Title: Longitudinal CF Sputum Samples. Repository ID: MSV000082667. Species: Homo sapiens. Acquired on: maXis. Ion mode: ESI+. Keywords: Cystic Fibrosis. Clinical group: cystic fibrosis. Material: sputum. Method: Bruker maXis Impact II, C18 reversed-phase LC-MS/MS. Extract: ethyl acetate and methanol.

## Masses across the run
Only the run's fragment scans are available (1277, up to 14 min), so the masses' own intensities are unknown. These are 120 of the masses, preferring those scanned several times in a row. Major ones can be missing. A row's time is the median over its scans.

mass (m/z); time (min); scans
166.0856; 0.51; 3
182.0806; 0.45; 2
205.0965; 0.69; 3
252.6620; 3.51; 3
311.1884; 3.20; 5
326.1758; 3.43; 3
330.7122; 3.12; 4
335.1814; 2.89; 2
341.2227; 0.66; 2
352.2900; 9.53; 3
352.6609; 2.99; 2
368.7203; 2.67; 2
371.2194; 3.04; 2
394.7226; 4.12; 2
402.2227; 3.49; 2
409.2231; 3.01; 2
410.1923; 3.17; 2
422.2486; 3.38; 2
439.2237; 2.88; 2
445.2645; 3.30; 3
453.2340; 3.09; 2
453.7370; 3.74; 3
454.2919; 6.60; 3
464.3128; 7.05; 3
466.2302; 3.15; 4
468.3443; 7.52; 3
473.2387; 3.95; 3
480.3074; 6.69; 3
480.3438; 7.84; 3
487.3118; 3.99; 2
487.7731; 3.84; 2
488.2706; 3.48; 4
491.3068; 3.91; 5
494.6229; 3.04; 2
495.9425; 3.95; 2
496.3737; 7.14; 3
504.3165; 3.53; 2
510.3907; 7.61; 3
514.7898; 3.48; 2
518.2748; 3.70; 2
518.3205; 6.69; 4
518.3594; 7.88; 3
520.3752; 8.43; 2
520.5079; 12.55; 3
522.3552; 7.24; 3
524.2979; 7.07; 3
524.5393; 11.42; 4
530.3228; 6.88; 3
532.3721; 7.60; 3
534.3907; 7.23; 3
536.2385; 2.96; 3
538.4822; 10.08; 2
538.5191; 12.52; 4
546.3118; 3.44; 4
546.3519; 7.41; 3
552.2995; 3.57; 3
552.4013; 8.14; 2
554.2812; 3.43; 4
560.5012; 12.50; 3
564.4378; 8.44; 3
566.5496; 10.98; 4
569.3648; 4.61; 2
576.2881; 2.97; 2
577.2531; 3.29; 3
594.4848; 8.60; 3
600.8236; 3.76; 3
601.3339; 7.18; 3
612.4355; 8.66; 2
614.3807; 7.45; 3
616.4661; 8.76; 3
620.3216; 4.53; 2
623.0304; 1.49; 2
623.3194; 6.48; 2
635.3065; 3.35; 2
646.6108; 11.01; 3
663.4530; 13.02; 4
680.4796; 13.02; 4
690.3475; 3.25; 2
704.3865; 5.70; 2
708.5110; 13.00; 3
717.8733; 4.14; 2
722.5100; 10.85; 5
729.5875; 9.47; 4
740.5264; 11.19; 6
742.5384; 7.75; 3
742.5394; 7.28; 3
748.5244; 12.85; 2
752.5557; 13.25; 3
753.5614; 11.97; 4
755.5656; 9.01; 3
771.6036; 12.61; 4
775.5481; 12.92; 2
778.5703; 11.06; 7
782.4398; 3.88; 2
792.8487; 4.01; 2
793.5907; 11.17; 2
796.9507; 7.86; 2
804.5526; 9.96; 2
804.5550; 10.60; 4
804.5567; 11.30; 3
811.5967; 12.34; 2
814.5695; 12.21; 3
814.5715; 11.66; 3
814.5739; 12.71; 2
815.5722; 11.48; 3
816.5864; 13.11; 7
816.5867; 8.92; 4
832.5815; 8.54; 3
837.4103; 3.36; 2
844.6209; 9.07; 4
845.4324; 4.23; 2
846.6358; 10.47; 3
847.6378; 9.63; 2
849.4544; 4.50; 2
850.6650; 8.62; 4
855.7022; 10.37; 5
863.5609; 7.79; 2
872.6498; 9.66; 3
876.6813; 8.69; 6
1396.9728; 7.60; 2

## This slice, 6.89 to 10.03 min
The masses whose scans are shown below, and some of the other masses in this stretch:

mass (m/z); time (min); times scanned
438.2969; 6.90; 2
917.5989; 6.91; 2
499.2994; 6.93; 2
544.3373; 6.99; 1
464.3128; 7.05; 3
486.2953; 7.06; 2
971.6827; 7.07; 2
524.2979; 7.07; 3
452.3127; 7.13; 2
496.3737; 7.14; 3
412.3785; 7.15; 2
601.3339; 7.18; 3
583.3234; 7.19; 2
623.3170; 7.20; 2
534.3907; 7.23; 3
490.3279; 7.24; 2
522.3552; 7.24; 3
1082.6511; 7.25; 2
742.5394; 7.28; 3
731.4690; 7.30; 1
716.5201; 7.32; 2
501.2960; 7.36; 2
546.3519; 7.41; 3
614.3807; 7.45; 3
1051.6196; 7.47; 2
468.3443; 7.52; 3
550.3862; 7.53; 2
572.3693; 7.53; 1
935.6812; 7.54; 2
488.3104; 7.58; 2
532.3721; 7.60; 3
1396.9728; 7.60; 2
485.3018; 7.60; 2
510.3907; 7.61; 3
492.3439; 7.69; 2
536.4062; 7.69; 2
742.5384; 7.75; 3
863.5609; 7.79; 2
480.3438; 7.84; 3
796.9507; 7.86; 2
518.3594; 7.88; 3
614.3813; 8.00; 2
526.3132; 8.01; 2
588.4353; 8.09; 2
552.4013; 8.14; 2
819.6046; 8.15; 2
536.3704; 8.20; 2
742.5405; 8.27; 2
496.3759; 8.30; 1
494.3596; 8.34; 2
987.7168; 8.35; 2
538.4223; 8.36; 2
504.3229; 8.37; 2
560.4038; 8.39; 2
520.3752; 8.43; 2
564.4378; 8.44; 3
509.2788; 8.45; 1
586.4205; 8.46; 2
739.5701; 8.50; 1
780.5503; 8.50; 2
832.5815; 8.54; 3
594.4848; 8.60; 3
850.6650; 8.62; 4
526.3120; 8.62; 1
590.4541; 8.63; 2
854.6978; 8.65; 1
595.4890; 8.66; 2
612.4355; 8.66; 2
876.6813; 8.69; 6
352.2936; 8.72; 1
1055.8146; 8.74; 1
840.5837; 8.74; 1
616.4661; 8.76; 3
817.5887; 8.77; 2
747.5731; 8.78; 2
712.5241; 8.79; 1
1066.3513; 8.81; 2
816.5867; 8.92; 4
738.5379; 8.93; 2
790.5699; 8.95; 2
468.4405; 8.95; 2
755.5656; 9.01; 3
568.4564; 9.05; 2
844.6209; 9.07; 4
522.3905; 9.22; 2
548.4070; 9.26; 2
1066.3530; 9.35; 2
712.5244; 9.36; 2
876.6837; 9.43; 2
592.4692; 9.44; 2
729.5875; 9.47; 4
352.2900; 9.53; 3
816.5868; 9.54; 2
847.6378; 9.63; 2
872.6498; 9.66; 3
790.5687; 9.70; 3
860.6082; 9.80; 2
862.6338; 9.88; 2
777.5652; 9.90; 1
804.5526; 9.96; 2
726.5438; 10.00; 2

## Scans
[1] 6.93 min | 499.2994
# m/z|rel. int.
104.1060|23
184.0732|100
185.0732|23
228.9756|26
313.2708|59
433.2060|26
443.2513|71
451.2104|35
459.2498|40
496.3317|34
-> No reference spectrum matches. Formula: undetermined. Low-mass fragments fit 104.1060 C5H14NO+. Commonly read as 104.1060 (choline), though other structures fit.

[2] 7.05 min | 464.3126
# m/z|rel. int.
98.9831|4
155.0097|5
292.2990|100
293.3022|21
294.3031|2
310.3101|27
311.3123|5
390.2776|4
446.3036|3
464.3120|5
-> C23H46NO6P, seen as [M+H]+: LPE O-18:2. (ether lysophosphatidylethanolamine).
Annotated peaks:
- 155.0097 C3H8O5P+
- 292.2990 C20H38N+ (loss of C3H9O6P)
- 310.3101 C20H40NO+ (loss of C3H7O5P)
- 464.3120 precursor

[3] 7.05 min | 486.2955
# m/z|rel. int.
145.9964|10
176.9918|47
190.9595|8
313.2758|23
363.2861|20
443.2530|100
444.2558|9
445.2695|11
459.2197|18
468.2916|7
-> Comes out with scan 2, and the two masses fit one molecule, C23H46NO6P, as [M+H]+ there and [M+Na]+ here. The ion is then C23H46NNaO6P+.
Annotated peaks:
- 145.9964 C2H6NNaO3P+
- 176.9918 C3H7NaO5P+
- 313.2758 C22H35N+•
- 363.2861 C21H40NaO3+ (loss of C2H6NO3P)
- 443.2530 C21H41NaO6P+ (loss of C2H5N)
- 445.2695 C23H42O6P+

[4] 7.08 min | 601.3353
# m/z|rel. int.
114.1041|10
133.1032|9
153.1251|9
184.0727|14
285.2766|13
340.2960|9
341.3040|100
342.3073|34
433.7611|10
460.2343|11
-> A weak lead: LPI 18:0, C27H53O12P, [M+H]+. (p = 0.51).
Annotated peaks:
- 285.2766 C18H37O2+
- 341.3040 C21H41O3+

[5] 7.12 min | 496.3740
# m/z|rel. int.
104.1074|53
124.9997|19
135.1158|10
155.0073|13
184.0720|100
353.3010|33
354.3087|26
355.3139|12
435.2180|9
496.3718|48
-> Likely formula C25H54NO6P ([M+H]+, ion C25H55NO6P+). (p = 0.90). Likely class: Glycerophospholipids.
Candidates for C25H54NO6P [M+H]+, with the chance of each:
- 1-O-Hexadecyl-2-O-methyl-rac-glycero-3-phosphocholine, CCCCCCCCCCCCCCCCOCC(COP(=O)([O-])OCC[N+](C)(C)C)OC, p=0.18
- 1-O-hexadecyl-2-C-methyl-3-phosphatidylcholine, CCCCCCCCCCCCCCCCOCC(C)(O)COP(=O)([O-])OCC[N+](C)(C)C, p=0.05
- not listed, p=0.77
Annotated peaks:
- 104.1074 C5H14NO+
- 124.9997 C2H6O4P+
- 135.1158 C10H15+
- 496.3718 precursor

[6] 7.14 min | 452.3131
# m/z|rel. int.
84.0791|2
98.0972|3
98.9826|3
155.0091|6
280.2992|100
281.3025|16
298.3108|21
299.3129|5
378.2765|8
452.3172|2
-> A weak lead: LPE O-17:1, C22H46NO6P, [M+H]+. A better scan would help confirm this. (p = 0.69).
Annotated peaks:
- 155.0091 C3H8O5P+
- 280.2992 C19H38N+ (loss of C3H9O6P)
- 378.2765 C19H41NO4P+ (loss of C3H6O2)

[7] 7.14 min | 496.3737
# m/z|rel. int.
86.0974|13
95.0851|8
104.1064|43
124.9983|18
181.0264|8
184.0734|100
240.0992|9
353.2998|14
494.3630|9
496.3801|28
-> A weak lead: LPC O-17:0, C25H54NO6P, [M+H]+. A better scan would help confirm this. (p = 0.54).
Annotated peaks:
- 95.0851 C7H11+
- 104.1064 C5H14NO+
- 124.9983 C2H6O4P+
- 240.0992 C8H19NO5P+

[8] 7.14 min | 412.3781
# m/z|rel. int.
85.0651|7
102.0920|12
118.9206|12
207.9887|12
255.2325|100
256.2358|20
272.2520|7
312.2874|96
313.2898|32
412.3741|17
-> Ion formula C25H50NO3+; adduct and structure open. A better scan would help confirm this.

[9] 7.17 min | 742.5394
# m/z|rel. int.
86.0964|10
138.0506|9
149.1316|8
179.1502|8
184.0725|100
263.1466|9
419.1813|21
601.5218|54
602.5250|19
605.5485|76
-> Best ion formula, uncertain: C41H77NO8P+. (p = 0.76). Likely class: Glycerophospholipids.
Annotated peaks:
- 86.0964 C5H12N+
- 149.1316 C11H17+
- 419.1813 C19H32O8P+
- 605.5485 C39H73O4+ (loss of C2H4NO4P)

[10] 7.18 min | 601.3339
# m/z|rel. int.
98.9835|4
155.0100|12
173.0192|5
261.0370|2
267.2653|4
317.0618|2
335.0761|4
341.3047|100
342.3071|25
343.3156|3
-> A weak lead: LPI 18:0, C27H53O12P, [M+H]+. (p = 0.70).
Annotated peaks:
- 155.0100 C3H8O5P+
- 173.0192 C3H10O6P+
- 341.3047 C21H41O3+

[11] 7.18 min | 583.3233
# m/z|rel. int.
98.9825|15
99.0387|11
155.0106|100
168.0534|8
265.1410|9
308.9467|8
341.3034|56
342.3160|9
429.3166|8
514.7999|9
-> Best ion formula, uncertain: C27H52O11P+. A better scan would help confirm this. (p = 0.81).
Annotated peaks:
- 155.0106 C3H8O5P+
- 265.1410 C15H21O4+
- 341.3034 C21H41O3+

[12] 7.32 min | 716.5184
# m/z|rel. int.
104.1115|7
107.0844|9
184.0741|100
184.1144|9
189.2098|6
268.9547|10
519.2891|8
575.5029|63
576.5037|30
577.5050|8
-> Ion formula C39H75NO8P+; adduct and structure open. (p = 0.96). Likely class: Glycerophospholipids.
Annotated peaks:
- 107.0844 C8H11+
- 575.5029 C37H67O4+ (loss of C2H8NO4P)

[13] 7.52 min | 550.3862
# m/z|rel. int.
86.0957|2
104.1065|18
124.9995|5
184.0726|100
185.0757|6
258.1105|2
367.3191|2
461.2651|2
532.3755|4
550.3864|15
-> [M+H]+ of LPC 20:1, C28H56NO7P (rule-based lipid annotation).
Annotated peaks:
- 104.1065 C5H14NO+
- 124.9995 C2H6O4P+
- 550.3864 precursor

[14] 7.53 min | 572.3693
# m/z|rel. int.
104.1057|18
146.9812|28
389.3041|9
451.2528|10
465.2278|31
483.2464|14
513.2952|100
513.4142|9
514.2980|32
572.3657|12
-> Elutes with scan 13, and together they fit one molecule, C28H56NO7P, as [M+H]+ there and [M+Na]+ here. [M+Na]+ of LPC 20:1, C28H56NO7P. This ion alone may not settle the call. (p = 0.93).
Annotated peaks:
- 104.1057 C5H14NO+
- 146.9812 C2H5NaO4P+
- 389.3041 C25H41O3+
- 513.2952 C25H47NaO7P+ (loss of C3H9N)
- 572.3657 precursor

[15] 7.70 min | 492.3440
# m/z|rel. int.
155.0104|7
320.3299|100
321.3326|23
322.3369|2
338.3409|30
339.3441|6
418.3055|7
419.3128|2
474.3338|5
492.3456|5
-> Ion formula C25H51NO6P+; adduct and structure open. (p = 1.00). Likely class: Glycerophospholipids.
Annotated peaks:
- 155.0104 C3H8O5P+
- 320.3299 C22H42N+ (loss of C3H9O6P)
- 338.3409 C22H44NO+ (loss of C3H7O5P)
- 418.3055 C22H45NO4P+ (loss of C3H6O2)
- 474.3338 C25H49NO5P+ (loss of H2O)
- 492.3456 precursor

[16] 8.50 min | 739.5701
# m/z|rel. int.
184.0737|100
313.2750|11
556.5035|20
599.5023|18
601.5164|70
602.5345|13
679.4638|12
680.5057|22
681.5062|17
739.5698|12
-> Best ion formula, uncertain: C40H81N2NaO6P+. (p = 0.58).
Annotated peaks:
- 556.5035 C35H67NNaO2+ (loss of C5H14NO4P)
- 739.5698 precursor

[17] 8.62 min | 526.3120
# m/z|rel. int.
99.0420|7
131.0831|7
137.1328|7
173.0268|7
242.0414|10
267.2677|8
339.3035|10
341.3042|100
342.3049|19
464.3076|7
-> Ion formula C24H49NO9P+; adduct and structure open. (p = 0.99). Likely class: Glycerophospholipids.
Annotated peaks:
- 137.1328 C10H17+
- 242.0414 C6H13NO7P+
- 267.2677 C18H35O+
- 341.3042 C21H41O3+ (loss of C3H8NO6P)

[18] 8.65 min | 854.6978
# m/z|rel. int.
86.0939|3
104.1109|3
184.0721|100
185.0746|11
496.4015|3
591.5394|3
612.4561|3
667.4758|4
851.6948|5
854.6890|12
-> Level 3: PC O-42:3 | C50H96NO7P | [M+H]+.

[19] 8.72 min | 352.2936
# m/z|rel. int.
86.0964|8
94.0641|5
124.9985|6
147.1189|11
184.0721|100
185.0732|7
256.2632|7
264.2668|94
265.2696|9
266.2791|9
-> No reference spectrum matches. Formula: undetermined. Low-mass fragments fit 94.0641 C6H8N+, 86.0964 C5H12N+.

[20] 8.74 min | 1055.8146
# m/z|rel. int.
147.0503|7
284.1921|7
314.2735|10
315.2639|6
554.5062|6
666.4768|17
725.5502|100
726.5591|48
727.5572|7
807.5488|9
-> Best ion formula, uncertain: C63H112N2O8P+. (p = 0.57).
Annotated peaks:
- 315.2639 C17H35N2O3+
- 725.5502 C45H76NO4P+•

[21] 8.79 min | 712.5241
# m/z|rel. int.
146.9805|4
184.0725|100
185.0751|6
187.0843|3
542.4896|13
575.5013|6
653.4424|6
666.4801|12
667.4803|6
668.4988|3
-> Best ion formula, uncertain: C38H76NNaO7P+. This ion alone may not settle the call. (p = 0.79).
Annotated peaks:
- 146.9805 C2H5NaO4P+
- 666.4801 C36H70NNaO6P+ (loss of C2H6O)

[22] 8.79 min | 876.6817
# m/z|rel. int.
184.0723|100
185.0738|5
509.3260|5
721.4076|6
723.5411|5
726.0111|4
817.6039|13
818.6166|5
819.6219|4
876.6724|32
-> Comes out with scan 18, and the two masses fit one molecule, C50H96NO7P, as [M+H]+ there and [M+Na]+ here. Without that clue: Likely formula C52H94NO7P ([M+H]+, ion C52H95NO7P+). (p = 0.81).
Annotated peaks:
- 817.6039 C49H86O7P+ (loss of C3H9N)
- 819.6219 C49H88O7P+ (loss of C3H7N)
- 876.6724 precursor

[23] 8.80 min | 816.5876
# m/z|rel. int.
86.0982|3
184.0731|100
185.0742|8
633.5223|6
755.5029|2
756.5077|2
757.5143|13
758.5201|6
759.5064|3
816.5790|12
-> Best ion formula, uncertain: C46H84NNaO7P+. (p = 0.85). Likely class: Glycerophospholipids.
Annotated peaks:
- 633.5223 C43H69O3+
- 757.5143 C43H75NaO7P+ (loss of C3H9N)
- 816.5790 precursor

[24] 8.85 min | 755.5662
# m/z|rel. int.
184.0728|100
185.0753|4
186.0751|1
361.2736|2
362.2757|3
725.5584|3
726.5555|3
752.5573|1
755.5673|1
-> Likely formula C42H79N2O7P ([M+H]+, ion C42H80N2O7P+). (p = 0.85)

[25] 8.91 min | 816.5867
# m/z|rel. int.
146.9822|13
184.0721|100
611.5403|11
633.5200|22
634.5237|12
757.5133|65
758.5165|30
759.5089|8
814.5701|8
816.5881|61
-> Best ion formula, uncertain: C46H84NNaO7P+. (p = 0.66). Likely class: Glycerophospholipids.
Annotated peaks:
- 757.5133 C43H75NaO7P+ (loss of C3H9N)
- 816.5881 precursor

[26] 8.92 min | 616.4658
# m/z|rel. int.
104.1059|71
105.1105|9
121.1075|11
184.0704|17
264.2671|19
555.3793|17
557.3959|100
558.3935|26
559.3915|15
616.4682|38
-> Best ion formula, uncertain: C32H68NNaO6P+.

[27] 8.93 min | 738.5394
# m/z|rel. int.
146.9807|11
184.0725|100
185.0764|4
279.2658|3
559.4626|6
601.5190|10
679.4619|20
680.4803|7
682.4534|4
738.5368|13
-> Likely formula C42H76NO7P ([M+H]+, ion C42H77NO7P+). (p = 0.90). Likely class: Glycerophospholipids. A better scan would help confirm this.
Annotated peaks:
- 601.5190 C39H69O4+ (loss of C3H8NO3P)
- 738.5368 precursor

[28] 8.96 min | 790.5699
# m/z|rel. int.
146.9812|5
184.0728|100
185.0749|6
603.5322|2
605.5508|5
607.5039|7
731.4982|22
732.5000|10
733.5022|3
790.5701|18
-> Best ion formula, uncertain: C44H82NNaO7P+. (p = 0.74). Likely class: Glycerophospholipids.
Annotated peaks:
- 146.9812 C2H5NaO4P+
- 731.4982 C41H73NaO7P+ (loss of C3H9N)
- 790.5701 precursor

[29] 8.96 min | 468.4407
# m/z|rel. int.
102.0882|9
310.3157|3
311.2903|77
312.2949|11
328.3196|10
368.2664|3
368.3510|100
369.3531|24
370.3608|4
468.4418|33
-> Ion formula C29H58NO3+; adduct and structure open. A better scan would help confirm this.

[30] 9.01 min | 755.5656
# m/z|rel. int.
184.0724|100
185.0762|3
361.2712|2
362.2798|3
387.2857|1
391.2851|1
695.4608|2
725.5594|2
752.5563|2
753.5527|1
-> Appears at about the same time as scan 27, and the two masses fit one molecule, C42H76NO7P, as [M+H]+ there and [M+NH4]+ here. That would make the ion C42H80N2O7P+.

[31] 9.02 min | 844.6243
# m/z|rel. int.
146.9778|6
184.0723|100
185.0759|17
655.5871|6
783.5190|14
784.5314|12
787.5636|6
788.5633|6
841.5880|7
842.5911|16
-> Best ion formula, uncertain: C50H87NO7P+. A better scan would help confirm this. (p = 0.67)

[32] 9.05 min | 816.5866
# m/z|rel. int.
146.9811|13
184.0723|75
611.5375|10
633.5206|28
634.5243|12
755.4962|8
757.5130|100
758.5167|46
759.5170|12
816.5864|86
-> Best ion formula, uncertain: C46H84NNaO7P+. (p = 0.66). Likely class: Glycerophospholipids.
Annotated peaks:
- 146.9811 C2H5NaO4P+
- 757.5130 C43H75NaO7P+ (loss of C3H9N)
- 816.5864 precursor

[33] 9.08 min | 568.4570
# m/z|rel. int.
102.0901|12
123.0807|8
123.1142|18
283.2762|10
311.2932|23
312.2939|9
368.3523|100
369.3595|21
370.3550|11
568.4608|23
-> Best ion formula, uncertain: C33H62NO6+. A better scan would help confirm this. (p = 0.79).
Annotated peaks:
- 102.0901 C5H12NO+
- 123.0807 C8H11O+
- 311.2932 C20H39O2+
- 368.3523 C23H46NO2+
- 568.4608 precursor

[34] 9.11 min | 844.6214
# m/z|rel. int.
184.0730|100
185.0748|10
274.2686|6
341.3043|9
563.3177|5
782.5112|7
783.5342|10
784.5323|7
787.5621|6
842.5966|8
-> Best ion formula, uncertain: C50H87NO7P+. (p = 0.58).
Annotated peaks:
- 341.3043 C21H41O3+
- 787.5621 C47H80O7P+ (loss of C3H7N)

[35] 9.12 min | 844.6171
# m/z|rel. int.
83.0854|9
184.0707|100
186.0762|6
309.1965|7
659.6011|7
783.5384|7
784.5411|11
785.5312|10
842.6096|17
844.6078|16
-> Best ion formula, uncertain: C50H87NO7P+. A better scan would help confirm this.

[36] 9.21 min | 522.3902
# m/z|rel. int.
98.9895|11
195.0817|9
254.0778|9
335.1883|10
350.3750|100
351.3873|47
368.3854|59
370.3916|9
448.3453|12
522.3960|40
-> Probably LPE O-22:1, C27H56NO6P, as [M+H]+. A better scan would help confirm this. (p = 0.74).
Annotated peaks:
- 254.0778 C8H17NO6P+
- 350.3750 C24H48N+ (loss of C3H9O6P)
- 368.3854 C24H50NO+ (loss of C3H7O5P)

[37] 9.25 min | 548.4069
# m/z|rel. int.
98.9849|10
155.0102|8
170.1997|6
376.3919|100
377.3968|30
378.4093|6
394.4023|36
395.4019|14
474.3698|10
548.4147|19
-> Probably LPE O-24:2, C29H58NO6P, as [M+H]+. (p = 0.79).
Annotated peaks:
- 155.0102 C3H8O5P+
- 376.3919 C26H50N+ (loss of C3H9O6P)
- 378.4093 C26H52N+ (loss of C3H7O6P)
- 394.4023 C26H52NO+ (loss of C3H7O5P)
- 474.3698 C26H53NO4P+ (loss of C3H6O2)

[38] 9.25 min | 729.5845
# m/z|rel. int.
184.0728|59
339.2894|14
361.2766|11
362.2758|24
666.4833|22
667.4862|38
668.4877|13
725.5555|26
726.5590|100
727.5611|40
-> Best ion formula, uncertain: C41H82N2O6P+. Much of the strong signal is not assigned to this ion.

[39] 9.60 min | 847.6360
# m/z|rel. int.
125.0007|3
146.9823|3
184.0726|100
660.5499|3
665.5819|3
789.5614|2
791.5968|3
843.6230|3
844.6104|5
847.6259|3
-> A weak lead: PC O-42:7, C50H88NO7P, [M+H]+. The selected precursor is its M+1 isotope peak. (p = 0.61)

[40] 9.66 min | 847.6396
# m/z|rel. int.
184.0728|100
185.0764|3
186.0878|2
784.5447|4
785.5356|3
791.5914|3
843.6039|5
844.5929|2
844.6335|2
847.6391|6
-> A weak lead: PC O-42:7, C50H88NO7P, [M+H]+. The selected precursor is its M+1 isotope peak. (p = 0.65)

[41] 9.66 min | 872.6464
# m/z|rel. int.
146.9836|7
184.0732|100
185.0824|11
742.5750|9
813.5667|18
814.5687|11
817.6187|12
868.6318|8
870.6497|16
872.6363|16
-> A weak lead: PC O-44:8, C52H90NO7P, [M+H]+. A better scan would help confirm this. (p = 0.66).
Annotated peaks:
- 146.9836 C4H4O4P+
- 185.0824 C12H11NO+•
- 742.5750 C49H76NO4+
- 814.5687 C48H81NO7P+ (loss of C4H10)

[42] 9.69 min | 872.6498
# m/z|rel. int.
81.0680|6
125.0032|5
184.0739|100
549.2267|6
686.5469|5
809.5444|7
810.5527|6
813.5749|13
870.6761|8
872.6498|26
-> Best ion formula, uncertain: C52H91NO7P+. A better scan would help confirm this.

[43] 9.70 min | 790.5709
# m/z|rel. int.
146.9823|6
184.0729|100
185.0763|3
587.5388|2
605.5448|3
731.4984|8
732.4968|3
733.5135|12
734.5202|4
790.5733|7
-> Best ion formula, uncertain: C44H82NNaO7P+. (p = 0.74).
Annotated peaks:
- 731.4984 C41H73NaO7P+ (loss of C3H9N)
- 790.5733 precursor

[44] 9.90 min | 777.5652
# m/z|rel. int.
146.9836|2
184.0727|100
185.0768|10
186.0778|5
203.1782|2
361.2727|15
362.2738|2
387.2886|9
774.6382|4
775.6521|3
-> A weak lead: PE O-40:7, C45H78NO7P, [M+H]+. The selected precursor is its M+1 isotope peak. (p = 0.65)

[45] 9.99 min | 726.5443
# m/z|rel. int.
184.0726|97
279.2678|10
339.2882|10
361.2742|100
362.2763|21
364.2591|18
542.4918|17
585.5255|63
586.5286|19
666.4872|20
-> Best ion formula, uncertain: C41H77NO7P+. (p = 0.77). Likely class: Glycerophospholipids.
Annotated peaks:
- 279.2678 C19H35O+
- 339.2882 C21H39O3+
- 364.2591 C18H39NO4P+
- 542.4918 C36H64NO2+ (loss of C5H13O5P)

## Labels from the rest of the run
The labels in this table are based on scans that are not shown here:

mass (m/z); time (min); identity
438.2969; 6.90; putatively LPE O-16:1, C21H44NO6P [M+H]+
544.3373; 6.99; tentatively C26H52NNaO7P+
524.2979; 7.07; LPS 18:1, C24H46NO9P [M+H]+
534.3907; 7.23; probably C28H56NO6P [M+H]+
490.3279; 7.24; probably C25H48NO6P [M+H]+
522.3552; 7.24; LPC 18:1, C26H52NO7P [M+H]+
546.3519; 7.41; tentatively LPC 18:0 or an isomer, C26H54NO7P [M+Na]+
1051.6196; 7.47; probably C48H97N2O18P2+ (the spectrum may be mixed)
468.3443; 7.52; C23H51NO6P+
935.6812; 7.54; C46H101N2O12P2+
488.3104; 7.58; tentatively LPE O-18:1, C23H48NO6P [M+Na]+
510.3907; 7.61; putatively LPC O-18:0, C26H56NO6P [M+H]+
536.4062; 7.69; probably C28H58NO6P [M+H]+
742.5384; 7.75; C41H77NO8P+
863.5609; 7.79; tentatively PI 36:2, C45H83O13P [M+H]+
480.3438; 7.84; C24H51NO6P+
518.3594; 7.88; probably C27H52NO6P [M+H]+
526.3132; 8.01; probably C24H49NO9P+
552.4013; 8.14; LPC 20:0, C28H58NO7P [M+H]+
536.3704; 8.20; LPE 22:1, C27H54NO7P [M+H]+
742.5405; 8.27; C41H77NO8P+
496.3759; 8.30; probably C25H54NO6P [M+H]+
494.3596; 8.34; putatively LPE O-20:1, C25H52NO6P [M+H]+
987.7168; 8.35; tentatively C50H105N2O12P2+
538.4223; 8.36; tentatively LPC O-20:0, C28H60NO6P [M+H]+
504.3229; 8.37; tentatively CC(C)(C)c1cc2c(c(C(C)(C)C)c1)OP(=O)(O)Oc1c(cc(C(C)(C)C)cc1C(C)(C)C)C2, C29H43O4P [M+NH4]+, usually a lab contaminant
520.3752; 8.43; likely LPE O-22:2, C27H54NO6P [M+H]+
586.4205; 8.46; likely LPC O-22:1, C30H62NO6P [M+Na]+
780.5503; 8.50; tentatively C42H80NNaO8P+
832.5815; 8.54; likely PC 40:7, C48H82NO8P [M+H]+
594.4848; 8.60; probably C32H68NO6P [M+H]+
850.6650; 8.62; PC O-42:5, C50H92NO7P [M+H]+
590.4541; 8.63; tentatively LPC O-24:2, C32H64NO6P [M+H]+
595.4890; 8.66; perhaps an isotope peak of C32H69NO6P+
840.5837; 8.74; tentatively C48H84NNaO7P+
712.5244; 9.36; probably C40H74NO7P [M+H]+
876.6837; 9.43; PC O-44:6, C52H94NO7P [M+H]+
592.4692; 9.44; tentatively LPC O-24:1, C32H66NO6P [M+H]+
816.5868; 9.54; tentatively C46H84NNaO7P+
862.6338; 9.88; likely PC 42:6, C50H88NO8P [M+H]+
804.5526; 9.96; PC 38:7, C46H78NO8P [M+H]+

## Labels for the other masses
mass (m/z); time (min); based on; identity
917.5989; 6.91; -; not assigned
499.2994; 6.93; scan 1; not assigned
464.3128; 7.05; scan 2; putatively LPE O-18:2, C23H46NO6P [M+H]+
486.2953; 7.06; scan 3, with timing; probably [M+Na]+ of the molecule that gives 464.3128 (putatively LPE O-18:2)
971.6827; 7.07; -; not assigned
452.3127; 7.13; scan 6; tentatively LPE O-17:1, C22H46NO6P [M+H]+
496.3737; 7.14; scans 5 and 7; tentatively LPC O-17:0, C25H54NO6P [M+H]+
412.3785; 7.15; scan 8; probably C25H50NO3+
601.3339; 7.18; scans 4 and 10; tentatively LPI 18:0, C27H53O12P [M+H]+
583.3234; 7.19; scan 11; tentatively C27H52O11P+
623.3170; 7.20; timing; probably [M+Na]+ of the molecule that gives 601.3339 (tentatively LPI 18:0)
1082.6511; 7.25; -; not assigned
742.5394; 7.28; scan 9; tentatively C41H77NO8P+
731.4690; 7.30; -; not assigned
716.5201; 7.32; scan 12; C39H75NO8P+
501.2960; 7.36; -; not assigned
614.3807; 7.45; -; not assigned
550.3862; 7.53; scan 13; LPC 20:1, C28H56NO7P [M+H]+
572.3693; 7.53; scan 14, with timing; probably [M+Na]+ of the molecule that gives 550.3862 (LPC 20:1)
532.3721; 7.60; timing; probably [M+Na]+ of the molecule that gives 510.3907 (putatively LPC O-18:0)
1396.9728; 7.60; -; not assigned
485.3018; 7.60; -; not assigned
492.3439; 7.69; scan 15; C25H51NO6P+
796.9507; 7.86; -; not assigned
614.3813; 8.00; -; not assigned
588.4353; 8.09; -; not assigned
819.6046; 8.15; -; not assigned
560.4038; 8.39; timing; probably [M+Na]+ of the molecule that gives 538.4223 (tentatively LPC O-20:0)
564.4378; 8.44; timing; probably [M+H]+ of the molecule that gives 586.4205 (likely LPC O-22:1)
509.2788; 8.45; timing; probably [M+Na]+ of the molecule that gives 504.3229 (C29H43O4P), usually a lab contaminant
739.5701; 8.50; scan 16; tentatively C40H81N2NaO6P+
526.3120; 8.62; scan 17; C24H49NO9P+
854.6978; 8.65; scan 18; PC O-42:3, C50H96NO7P [M+H]+
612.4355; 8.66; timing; probably [M+Na]+ of the molecule that gives 590.4541 (tentatively LPC O-24:2)
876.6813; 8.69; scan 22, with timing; probably C52H94NO7P [M+H]+, though it may just be [M+Na]+ of the molecule that gives 854.6978 (PC O-42:3)
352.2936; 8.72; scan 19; not assigned
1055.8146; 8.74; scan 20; tentatively C63H112N2O8P+
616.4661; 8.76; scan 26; tentatively C32H68NNaO6P+
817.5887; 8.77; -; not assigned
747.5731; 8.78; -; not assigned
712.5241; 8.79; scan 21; tentatively C38H76NNaO7P+
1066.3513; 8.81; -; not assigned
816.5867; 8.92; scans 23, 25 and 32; tentatively C46H84NNaO7P+
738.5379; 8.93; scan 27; probably C42H76NO7P [M+H]+
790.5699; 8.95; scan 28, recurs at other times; tentatively C44H82NNaO7P+ (perhaps background, or a peak's tail)
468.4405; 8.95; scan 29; probably C29H58NO3+
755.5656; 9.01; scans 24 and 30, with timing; probably [M+NH4]+ of the molecule that gives 738.5379 (C42H76NO7P)
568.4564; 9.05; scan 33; tentatively C33H62NO6+
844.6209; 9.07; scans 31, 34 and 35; tentatively C50H87NO7P+
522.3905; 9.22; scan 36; likely LPE O-22:1, C27H56NO6P [M+H]+
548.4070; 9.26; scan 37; likely LPE O-24:2, C29H58NO6P [M+H]+
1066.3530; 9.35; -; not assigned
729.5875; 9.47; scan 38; tentatively C41H82N2O6P+ (the spectrum may be mixed)
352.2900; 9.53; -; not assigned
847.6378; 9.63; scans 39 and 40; perhaps an isotope peak of C50H89NO7P+
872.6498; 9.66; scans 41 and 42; tentatively PC O-44:8, C52H90NO7P [M+H]+
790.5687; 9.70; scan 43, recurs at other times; tentatively C44H82NNaO7P+ (perhaps background, or a peak's tail)
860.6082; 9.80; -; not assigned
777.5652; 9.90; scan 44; perhaps an isotope peak of C45H79NO7P+
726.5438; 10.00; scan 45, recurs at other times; tentatively C41H77NO7P+ (perhaps background, or a peak's tail)

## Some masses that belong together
- At 7.05 min, 2 masses probably come from one molecule, putatively LPE O-18:2 (C23H46NO6P): 464.3128 [M+H]+ and 486.2953 [M+Na]+.
- At 7.18 min, 2 masses probably come from one molecule, tentatively LPI 18:0 (C27H53O12P): 601.3339 [M+H]+ and 623.3170 [M+Na]+.
- At 7.53 min, 2 masses probably come from one molecule, LPC 20:1 (C28H56NO7P): 550.3862 [M+H]+ and 572.3693 [M+Na]+.
- At 7.61 min, 2 masses probably come from one molecule, putatively LPC O-18:0 (C26H56NO6P): 510.3907 [M+H]+ and 532.3721 [M+Na]+.
- At 8.36 min, 2 masses probably come from one molecule, tentatively LPC O-20:0 (C28H60NO6P): 538.4223 [M+H]+ and 560.4038 [M+Na]+.
- At 8.37 min, 2 masses probably come from one molecule, tentatively CC(C)(C)c1cc2c(c(C(C)(C)C)c1)OP(=O)(O)Oc1c(cc(C(C)(C)C)cc1C(C)(C)C)C2 (C29H43O4P), usually a lab contaminant: 504.3229 [M+NH4]+ and 509.2788 [M+Na]+.
- At 8.46 min, 2 masses probably come from one molecule, likely LPC O-22:1 (C30H62NO6P): 586.4205 [M+Na]+ and 564.4378 [M+H]+.
- At 8.63 min, 2 masses probably come from one molecule, tentatively LPC O-24:2 (C32H64NO6P): 590.4541 [M+H]+ and 612.4355 [M+Na]+.
- At 8.93 min, 2 masses probably come from one molecule, C42H76NO7P: 738.5379 [M+H]+ and 755.5656 [M+NH4]+.